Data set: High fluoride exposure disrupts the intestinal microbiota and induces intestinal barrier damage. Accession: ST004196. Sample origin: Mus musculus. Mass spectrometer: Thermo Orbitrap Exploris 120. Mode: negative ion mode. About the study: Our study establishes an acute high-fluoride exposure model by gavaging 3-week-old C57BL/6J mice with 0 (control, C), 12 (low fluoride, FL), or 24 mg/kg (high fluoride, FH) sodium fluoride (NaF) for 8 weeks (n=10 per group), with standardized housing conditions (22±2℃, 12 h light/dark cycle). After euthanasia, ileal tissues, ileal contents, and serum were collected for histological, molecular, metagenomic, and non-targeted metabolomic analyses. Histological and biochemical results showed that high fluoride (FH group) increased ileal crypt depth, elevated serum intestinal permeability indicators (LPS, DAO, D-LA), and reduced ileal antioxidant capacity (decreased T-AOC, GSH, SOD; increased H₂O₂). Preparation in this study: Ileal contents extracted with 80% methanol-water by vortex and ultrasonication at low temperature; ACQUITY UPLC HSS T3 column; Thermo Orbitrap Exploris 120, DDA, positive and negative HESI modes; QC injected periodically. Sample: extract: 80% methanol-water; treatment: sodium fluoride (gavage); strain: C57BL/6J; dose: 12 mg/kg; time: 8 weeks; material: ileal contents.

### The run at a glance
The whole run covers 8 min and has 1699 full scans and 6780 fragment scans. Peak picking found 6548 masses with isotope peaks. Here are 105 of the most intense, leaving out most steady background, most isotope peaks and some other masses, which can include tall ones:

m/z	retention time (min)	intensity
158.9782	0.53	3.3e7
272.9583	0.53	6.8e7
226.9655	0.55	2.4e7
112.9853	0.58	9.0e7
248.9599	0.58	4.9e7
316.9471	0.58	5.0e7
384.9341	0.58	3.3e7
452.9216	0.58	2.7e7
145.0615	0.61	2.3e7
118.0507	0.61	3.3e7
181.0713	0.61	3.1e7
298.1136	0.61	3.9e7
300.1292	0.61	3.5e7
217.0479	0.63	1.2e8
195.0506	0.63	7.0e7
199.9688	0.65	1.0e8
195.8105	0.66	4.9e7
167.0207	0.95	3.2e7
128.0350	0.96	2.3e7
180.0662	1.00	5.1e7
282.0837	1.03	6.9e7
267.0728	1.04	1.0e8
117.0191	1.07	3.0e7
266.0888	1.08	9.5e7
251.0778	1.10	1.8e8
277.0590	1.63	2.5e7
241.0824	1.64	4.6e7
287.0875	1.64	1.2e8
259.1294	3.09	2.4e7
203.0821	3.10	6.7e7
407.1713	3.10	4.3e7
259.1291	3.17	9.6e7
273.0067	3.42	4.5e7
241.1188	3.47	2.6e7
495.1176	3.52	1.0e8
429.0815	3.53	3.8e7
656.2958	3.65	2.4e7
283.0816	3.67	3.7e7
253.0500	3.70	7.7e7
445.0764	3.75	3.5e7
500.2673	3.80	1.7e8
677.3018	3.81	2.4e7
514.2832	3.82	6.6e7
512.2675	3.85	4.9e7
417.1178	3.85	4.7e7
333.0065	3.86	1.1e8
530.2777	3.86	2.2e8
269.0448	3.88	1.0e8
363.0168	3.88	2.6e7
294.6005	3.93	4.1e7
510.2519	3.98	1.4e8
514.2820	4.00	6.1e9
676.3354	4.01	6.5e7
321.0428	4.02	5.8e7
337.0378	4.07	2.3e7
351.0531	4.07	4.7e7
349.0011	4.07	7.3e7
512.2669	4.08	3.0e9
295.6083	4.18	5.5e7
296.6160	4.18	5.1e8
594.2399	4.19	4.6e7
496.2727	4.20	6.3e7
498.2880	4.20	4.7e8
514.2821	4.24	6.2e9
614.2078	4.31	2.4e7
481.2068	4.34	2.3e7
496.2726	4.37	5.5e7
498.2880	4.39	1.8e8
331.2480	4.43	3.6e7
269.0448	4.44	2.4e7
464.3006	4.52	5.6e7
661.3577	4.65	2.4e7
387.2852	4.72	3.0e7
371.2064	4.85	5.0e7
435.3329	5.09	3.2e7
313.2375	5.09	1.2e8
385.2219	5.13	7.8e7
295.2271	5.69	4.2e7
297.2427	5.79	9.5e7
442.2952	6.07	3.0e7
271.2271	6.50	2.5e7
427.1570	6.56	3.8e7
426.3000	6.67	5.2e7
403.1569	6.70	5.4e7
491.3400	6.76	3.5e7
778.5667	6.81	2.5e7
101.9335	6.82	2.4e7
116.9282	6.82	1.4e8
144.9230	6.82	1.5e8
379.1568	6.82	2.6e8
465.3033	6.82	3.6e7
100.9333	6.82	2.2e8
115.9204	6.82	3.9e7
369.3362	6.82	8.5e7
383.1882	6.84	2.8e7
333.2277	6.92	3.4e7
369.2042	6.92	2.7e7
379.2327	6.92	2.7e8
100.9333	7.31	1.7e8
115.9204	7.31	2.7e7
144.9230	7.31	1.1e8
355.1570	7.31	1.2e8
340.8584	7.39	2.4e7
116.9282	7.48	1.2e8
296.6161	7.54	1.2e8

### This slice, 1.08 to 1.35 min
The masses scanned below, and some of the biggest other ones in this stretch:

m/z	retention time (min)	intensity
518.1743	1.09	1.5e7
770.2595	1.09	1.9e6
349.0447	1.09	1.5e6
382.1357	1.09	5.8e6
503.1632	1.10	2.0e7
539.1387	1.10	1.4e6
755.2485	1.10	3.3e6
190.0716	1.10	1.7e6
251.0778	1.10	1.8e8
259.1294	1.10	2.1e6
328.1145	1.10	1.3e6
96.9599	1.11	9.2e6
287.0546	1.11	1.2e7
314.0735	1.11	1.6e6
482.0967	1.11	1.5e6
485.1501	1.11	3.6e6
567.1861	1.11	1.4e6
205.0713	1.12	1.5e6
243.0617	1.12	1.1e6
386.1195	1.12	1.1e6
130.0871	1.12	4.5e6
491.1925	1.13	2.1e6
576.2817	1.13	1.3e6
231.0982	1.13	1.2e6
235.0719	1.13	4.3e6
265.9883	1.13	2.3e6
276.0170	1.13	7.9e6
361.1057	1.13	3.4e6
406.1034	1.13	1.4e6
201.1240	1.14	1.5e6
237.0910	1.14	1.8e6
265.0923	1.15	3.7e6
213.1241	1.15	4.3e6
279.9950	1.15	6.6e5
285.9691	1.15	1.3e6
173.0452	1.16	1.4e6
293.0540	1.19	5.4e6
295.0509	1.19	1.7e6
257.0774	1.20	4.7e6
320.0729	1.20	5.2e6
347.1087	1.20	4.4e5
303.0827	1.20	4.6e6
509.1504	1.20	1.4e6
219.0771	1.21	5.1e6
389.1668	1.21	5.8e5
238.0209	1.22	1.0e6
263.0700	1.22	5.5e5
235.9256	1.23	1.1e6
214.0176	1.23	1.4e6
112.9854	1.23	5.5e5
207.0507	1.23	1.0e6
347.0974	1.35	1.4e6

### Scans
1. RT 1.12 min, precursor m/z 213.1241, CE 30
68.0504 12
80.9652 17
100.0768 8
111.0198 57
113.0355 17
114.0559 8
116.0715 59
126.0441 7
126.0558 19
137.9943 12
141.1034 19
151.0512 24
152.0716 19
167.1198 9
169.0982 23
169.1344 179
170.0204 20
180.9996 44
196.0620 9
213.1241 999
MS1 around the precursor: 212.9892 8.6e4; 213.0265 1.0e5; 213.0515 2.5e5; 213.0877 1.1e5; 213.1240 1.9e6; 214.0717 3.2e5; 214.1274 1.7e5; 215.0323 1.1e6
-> Ion formula C10H17N2O3-; adduct and structure open. Confidence 1.00.
Peak assignments:
- 213.1241 C10H17N2O3- (precursor)
- 169.1344 C9H17N2O-
- 169.0982 C8H13N2O2-
- 152.0716 C8H10NO2-
- 151.0512 C7H7N2O2-
- 141.1034 C7H13N2O-
- 126.0558 C6H8NO2-
- 116.0715 C5H10NO2-
- 114.0559 C5H8NO2-
- 113.0355 C4H5N2O2-
- 111.0198 C4H3N2O2-
- 100.0768 C5H10NO-
- 68.0504 C4H6N-

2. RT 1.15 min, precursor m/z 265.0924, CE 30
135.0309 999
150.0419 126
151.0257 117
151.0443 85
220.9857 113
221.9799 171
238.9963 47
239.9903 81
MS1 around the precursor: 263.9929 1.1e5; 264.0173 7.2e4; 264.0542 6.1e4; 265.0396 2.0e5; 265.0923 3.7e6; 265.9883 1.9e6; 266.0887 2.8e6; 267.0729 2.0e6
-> Ion formula C10H17O8-; adduct and structure open. This scan alone may not settle the call.

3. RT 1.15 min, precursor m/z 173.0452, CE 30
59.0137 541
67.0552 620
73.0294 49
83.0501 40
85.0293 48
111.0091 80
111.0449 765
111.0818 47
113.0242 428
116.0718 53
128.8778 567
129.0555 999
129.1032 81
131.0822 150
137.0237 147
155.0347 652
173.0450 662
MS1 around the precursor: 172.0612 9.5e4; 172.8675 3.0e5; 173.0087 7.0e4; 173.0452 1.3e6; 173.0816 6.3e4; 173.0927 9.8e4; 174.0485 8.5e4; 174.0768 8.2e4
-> Ion formula C7H9O5-; adduct and structure open. Confidence 1.00.
Peak assignments:
- 173.0450 C7H9O5- (precursor)
- 155.0347 C7H7O4-
- 137.0237 C7H5O3-
- 129.0555 C6H9O3-
- 113.0242 C5H5O3-
- 111.0449 C6H7O2-
- 111.0091 C5H3O3-
- 85.0293 C4H5O2-
- 83.0501 C5H7O-
- 73.0294 C3H5O2-
- 67.0552 C5H7-
- 59.0137 C2H3O2-

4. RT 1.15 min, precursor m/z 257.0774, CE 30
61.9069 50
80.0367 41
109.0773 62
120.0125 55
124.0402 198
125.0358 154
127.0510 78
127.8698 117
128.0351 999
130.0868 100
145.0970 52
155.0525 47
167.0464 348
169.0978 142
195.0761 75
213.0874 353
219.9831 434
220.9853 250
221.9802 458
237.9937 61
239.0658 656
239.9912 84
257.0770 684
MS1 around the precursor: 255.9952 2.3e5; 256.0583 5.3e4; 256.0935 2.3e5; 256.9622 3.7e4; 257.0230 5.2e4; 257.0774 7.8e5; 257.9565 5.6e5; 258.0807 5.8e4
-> Ion formula C10H13N2O6-; adduct and structure open. Confidence 1.00.
Peak assignments:
- 257.0770 C10H13N2O6- (precursor)
- 213.0874 C9H13N2O4-
- 195.0761 C9H11N2O3-
- 169.0978 C8H13N2O2-
- 167.0464 C7H7N2O3-
- 128.0351 C5H6NO3-
- 127.0510 C5H7N2O2-
- 125.0358 C5H5N2O2-
- 124.0402 C6H6NO2-
- 109.0773 C6H9N2-

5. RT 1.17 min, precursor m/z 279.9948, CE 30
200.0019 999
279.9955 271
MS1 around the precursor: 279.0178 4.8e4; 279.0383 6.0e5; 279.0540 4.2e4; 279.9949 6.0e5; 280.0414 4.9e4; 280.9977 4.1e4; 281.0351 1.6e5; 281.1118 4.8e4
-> C8H10NO6S2-; most likely C8H11NO6S2 as [M-H]-. No structure assigned. Confidence 0.99. Class: Benzene and substituted derivatives.
Peak assignments:
- 279.9955 C8H10NO6S2- (precursor)
- 200.0019 C7H6NO4S-

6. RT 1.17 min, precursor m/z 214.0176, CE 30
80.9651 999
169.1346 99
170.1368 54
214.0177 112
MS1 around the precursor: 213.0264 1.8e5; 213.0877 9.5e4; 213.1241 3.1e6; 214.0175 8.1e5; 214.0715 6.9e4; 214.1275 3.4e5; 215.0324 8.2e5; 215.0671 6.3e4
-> C8H8NO4S-; most likely C8H9NO4S as [M-H]-. No structure assigned. Confidence 0.98.
Peak assignments:
- 214.0177 C8H8NO4S- (precursor)
- 80.9651 HO3S-

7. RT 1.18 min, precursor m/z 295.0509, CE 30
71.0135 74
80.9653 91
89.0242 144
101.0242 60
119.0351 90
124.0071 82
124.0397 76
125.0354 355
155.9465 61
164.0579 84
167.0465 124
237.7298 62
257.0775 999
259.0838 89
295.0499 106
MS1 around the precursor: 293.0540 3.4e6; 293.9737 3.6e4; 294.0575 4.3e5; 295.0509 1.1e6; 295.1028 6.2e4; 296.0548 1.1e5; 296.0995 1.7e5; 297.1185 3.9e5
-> Tentatively 5-Methyluridine, Cc1cn(C2OC(CO)C(O)C2O)c(=O)[nH]c1=O (C10H14N2O6, [M+Cl]-). Confidence 0.63. Class: Pyrimidine nucleosides. What was isolated is the M+2 isotope of that ion.

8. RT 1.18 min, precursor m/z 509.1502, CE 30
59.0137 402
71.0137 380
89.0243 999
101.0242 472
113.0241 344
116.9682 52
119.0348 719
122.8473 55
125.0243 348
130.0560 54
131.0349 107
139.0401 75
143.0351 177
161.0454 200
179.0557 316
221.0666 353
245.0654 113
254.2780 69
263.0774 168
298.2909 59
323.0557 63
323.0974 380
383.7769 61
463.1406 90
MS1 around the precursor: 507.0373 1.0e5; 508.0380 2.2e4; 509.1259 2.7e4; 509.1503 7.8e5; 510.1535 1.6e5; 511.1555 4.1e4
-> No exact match. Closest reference: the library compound, Cc1occc(=O)c1OC1OC(COC2OCC(O)(CO)C2O)C(O)C(O)C1O ([M+CH3COO]- 479.1406), shifted by +30.0106 (+CH2O). Ion C20H29O15-, neutral C18H26O13. Treat the relationship as a lead only.
Peak assignments:
- 323.0974 C12H19O10-
- 263.0774 C10H15O8-
- 221.0666 C8H13O7-
- 179.0557 C6H11O6-
- 161.0454 C6H9O5-
- 143.0351 C6H7O4-
- 131.0349 C5H7O4-
- 125.0243 C6H5O3-
- 119.0348 C4H7O4-
- 113.0241 C5H5O3-
- 101.0242 C4H5O3-
- 89.0243 C3H5O3-
- 71.0137 C3H3O2-
- 59.0137 C2H3O2-

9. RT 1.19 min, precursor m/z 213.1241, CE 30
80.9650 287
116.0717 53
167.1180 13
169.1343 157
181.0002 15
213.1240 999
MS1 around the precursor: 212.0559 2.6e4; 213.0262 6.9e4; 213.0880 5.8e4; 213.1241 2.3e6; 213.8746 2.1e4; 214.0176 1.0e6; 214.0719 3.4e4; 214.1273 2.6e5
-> Ion formula C10H17N2O3-; adduct and structure open.

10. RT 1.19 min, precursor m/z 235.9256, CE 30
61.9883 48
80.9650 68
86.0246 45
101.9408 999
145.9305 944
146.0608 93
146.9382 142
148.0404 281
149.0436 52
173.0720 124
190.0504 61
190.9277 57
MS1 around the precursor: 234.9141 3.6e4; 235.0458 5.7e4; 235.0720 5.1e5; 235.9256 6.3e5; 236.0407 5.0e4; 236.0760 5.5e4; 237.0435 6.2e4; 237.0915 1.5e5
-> Likely inorganic or metal-containing ion. This scan alone may not settle the call. Confidence 0.78.

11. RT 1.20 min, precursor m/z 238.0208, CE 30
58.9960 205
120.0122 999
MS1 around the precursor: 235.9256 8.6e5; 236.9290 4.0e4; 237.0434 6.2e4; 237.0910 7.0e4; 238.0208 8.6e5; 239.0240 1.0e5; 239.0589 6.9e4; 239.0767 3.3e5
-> C7H12NO4S2-; most likely C7H13NO4S2 as [M-H]-. No structure assigned. Confidence 0.98.
Chance of each structure for C7H13NO4S2 [M-H]-:
- CSC(CC(=O)O)SCC(N)C(=O)O (in silico): 0.13
- NC(CSCSCCC(=O)O)C(=O)O (in silico): 0.06
- COC(=O)CCSSCC(N)C(=O)O (in silico): 0.03
- something else: 0.78
Peak assignments:
- 120.0122 C3H6NO2S-
- 58.9960 C2H3S-

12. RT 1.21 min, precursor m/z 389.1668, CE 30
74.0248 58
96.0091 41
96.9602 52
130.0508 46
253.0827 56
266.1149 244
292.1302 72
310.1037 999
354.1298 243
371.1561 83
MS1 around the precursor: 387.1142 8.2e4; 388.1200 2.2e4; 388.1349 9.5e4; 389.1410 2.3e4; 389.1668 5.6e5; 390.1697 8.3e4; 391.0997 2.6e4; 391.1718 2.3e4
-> C15H25N4O8-; most likely C15H26N4O8 as [M-H]-. No structure assigned. Confidence 0.97. Class: Polypeptides.
Peak assignments:
- 371.1561 C15H23N4O7-
- 354.1298 C15H20N3O7-
- 310.1037 C13H16N3O6-
- 292.1302 C14H18N3O4-
- 266.1149 C12H16N3O4-
- 253.0827 C11H13N2O5-
- 130.0508 C5H8NO3-
- 96.0091 C4H2NO2-
- 74.0248 C2H4NO2-

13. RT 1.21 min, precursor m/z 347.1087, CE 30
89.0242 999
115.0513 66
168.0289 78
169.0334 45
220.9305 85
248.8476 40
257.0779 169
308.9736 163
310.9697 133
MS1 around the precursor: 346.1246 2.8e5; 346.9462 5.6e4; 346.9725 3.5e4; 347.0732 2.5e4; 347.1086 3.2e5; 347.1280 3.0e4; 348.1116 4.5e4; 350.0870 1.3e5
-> Tentative composition C13H19N2O9-. Confidence 0.74.
Peak assignments:
- 257.0779 C10H13N2O6-
- 168.0289 C7H6NO4-
- 115.0513 C4H7N2O2-
- 89.0242 C3H5O3-

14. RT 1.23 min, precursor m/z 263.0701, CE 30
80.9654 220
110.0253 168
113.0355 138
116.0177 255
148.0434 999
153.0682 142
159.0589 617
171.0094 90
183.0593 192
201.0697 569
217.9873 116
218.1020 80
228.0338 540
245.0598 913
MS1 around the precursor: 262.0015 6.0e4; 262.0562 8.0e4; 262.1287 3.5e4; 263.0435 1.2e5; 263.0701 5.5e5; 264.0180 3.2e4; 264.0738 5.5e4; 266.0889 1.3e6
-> C9H15N2O5S-; most likely C9H16N2O5S as [M-H]-. No structure assigned. Confidence 0.99.
Chance of each structure for C9H16N2O5S [M-H]-:
- Asp-Met, CSCCC(NC(=O)C(N)CC(=O)O)C(=O)O: 0.48
- something else: 0.52
Peak assignments:
- 245.0598 C9H13N2O4S-
- 228.0338 C9H10NO4S-
- 201.0697 C8H13N2O2S-
- 183.0593 C8H11N2OS-
- 159.0589 C6H11N2OS-
- 148.0434 C5H10NO2S-
- 116.0177 C4H6NOS-
- 113.0355 C4H5N2O2-
- 110.0253 C5H4NO2-
- 80.9654 HO3S-

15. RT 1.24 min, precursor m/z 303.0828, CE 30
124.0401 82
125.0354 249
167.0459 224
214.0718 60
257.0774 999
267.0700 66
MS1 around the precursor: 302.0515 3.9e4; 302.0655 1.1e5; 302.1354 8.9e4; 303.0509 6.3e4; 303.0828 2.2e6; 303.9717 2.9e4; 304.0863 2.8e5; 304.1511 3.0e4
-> Appears at about the same time as scan 4, and together they fit one molecule, C10H14N2O6, as [M-H]- there and [M+HCOO]- here. Neutral formula C10H14N2O6 ([M+HCOO]-); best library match 5-Methyluridine, SMILES OC1C(CO)OC(n2cc(C)c(=O)[nH]c2=O)C1O.
Peak assignments:
- 257.0774 C10H13N2O6-
- 214.0718 C9H12NO5-
- 167.0459 C7H7N2O3-
- 125.0354 C5H5N2O2- (piece *n1cc(C)c(=O)[nH]c1=O)
- 124.0401 C6H6NO2-

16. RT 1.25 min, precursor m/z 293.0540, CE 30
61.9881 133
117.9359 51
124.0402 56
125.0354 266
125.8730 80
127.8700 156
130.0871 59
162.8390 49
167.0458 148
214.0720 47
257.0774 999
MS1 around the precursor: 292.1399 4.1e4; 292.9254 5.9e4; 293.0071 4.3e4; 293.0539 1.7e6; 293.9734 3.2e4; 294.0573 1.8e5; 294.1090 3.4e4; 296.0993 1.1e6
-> Elutes with scan 15, and the two masses fit one molecule, C10H14N2O6, as [M+HCOO]- there and [M+Cl]- here. So this ion is probably C10H14ClN2O6-.
Peak assignments:
- 257.0774 C10H13N2O6-
- 214.0720 C9H12NO5-
- 167.0458 C7H7N2O3-
- 130.0871 C6H12NO2-
- 125.0354 C5H5N2O2-
- 124.0402 C6H6NO2-

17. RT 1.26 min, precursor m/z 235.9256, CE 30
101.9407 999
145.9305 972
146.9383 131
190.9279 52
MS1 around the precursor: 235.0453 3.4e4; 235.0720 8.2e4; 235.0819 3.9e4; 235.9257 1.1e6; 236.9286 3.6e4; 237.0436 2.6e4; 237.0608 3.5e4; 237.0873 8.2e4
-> Likely inorganic or metal-containing ion. Confidence 0.80.

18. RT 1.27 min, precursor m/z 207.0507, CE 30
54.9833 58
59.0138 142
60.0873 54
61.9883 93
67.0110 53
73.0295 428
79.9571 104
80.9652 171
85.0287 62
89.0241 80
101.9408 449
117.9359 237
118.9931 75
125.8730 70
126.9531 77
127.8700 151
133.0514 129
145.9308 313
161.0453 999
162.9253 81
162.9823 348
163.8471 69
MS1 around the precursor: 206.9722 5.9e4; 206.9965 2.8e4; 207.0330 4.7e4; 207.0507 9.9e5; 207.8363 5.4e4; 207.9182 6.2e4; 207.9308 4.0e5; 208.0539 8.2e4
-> Ion formula C7H11O7-; adduct and structure open. This scan alone may not settle the call.

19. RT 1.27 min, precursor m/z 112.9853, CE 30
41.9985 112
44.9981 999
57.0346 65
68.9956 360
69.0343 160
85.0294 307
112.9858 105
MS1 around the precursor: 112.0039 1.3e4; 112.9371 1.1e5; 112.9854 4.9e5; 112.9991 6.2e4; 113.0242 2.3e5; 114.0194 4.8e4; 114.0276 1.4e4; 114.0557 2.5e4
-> C2F3O2-; most likely C2HF3O2 as [M-H]-. No structure assigned. Much of the strong signal is not assigned to this ion.

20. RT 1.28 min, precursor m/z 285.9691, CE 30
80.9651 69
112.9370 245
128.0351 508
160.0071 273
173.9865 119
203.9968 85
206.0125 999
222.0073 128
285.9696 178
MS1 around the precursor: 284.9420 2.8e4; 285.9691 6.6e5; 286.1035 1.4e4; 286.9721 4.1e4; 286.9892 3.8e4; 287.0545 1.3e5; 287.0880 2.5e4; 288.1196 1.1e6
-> Neutral losses: SO3 to 206.0125. Ranked ion formulas (unconfirmed): C6H8NO8S2- 0.70. The first would be C6H9NO8S2 as [M-H]-. If C6H8NO8S2-: fragment formulas: 222.0073 C6H8NO6S-, 206.0125 C6H8NO5S-, 203.9968 C6H6NO5S-, 173.9865 C5H4NO4S-, 160.0071 C5H6NO3S-, 128.0351 C5H6NO3-, 112.9370 HO3S2-, 80.9651 HO3S-.

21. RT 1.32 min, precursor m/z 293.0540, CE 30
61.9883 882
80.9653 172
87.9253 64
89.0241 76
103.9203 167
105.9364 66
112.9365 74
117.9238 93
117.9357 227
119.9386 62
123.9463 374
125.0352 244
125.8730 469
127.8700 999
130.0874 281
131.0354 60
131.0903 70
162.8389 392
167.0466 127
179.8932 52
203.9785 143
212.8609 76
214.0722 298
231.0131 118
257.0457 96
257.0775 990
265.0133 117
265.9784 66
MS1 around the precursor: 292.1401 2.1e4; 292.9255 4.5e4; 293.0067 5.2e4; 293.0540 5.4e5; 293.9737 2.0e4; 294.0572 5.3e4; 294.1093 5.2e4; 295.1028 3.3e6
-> Comes out with scan 15, and the two masses fit one molecule, C10H14N2O6, as [M+HCOO]- there and [M+Cl]- here. That would make the ion C10H14ClN2O6-.

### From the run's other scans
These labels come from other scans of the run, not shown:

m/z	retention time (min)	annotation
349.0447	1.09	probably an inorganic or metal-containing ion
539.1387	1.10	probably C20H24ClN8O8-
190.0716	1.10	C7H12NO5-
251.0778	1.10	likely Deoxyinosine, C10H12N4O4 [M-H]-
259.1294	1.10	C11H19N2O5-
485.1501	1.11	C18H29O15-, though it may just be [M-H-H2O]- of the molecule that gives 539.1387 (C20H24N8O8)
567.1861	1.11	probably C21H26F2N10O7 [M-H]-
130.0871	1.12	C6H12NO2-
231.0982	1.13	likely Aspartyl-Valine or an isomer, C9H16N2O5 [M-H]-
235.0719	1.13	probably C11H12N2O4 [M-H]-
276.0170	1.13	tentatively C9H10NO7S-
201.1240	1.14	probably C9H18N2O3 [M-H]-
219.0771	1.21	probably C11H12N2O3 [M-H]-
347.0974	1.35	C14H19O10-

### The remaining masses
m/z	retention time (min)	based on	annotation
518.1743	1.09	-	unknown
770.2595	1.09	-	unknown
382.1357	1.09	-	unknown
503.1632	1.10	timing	probably [2M-H]- of the molecule that gives 251.0778 (likely Deoxyinosine)
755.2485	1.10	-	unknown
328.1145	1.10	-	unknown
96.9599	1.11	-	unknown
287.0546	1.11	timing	probably [M+Cl]- of the molecule that gives 251.0778 (likely Deoxyinosine)
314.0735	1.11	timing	probably [M+NO3]- of the molecule that gives 251.0778 (likely Deoxyinosine)
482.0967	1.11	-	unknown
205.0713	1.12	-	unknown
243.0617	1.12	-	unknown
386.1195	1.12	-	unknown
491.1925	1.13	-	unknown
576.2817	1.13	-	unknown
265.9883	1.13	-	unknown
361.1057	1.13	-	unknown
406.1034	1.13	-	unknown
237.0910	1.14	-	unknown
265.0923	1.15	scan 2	probably C10H17O8-
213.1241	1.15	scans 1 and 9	C10H17N2O3-
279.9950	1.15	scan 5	probably C8H11NO6S2 [M-H]-
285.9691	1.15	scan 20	unknown
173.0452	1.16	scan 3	C7H9O5-
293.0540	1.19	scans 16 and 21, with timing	probably [M+Cl]- of the molecule that gives 303.0827 (putatively 5-Methyluridine)
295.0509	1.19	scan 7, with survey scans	probably an isotope peak of 293.0540
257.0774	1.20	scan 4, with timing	probably [M-H]- of the molecule that gives 303.0827 (putatively 5-Methyluridine)
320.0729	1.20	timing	probably [M+NO3]- of the molecule that gives 303.0827 (putatively 5-Methyluridine)
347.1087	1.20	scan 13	tentatively C13H19N2O9-
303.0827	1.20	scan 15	putatively 5-Methyluridine, C10H14N2O6 [M+HCOO]-
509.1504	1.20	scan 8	probably C18H26O13 [M+CH3COO]-
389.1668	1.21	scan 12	probably C15H26N4O8 [M-H]-
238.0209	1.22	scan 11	probably C7H13NO4S2 [M-H]-
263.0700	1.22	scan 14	probably C9H16N2O5S [M-H]-
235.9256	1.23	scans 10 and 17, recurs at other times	probably an inorganic or metal-containing ion (perhaps background, or a peak's tail)
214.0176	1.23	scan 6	probably C8H9NO4S [M-H]-
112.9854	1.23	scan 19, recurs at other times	probably C2HF3O2 [M-H]- (the spectrum may be mixed) (perhaps background, or a peak's tail)
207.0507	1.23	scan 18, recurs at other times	probably C7H11O7- (perhaps background, or a peak's tail)

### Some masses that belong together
- At 1.10 min, 4 masses probably come from one molecule, likely Deoxyinosine (C10H12N4O4): 251.0778 [M-H]-, 287.0546 [M+Cl]-, 314.0735 [M+NO3]- and 503.1632 [2M-H]-.
- At 1.20 min, 4 masses probably come from one molecule, putatively 5-Methyluridine (C10H14N2O6): 303.0827 [M+HCOO]-, 257.0774 [M-H]-, 293.0540 [M+Cl]- and 320.0729 [M+NO3]-.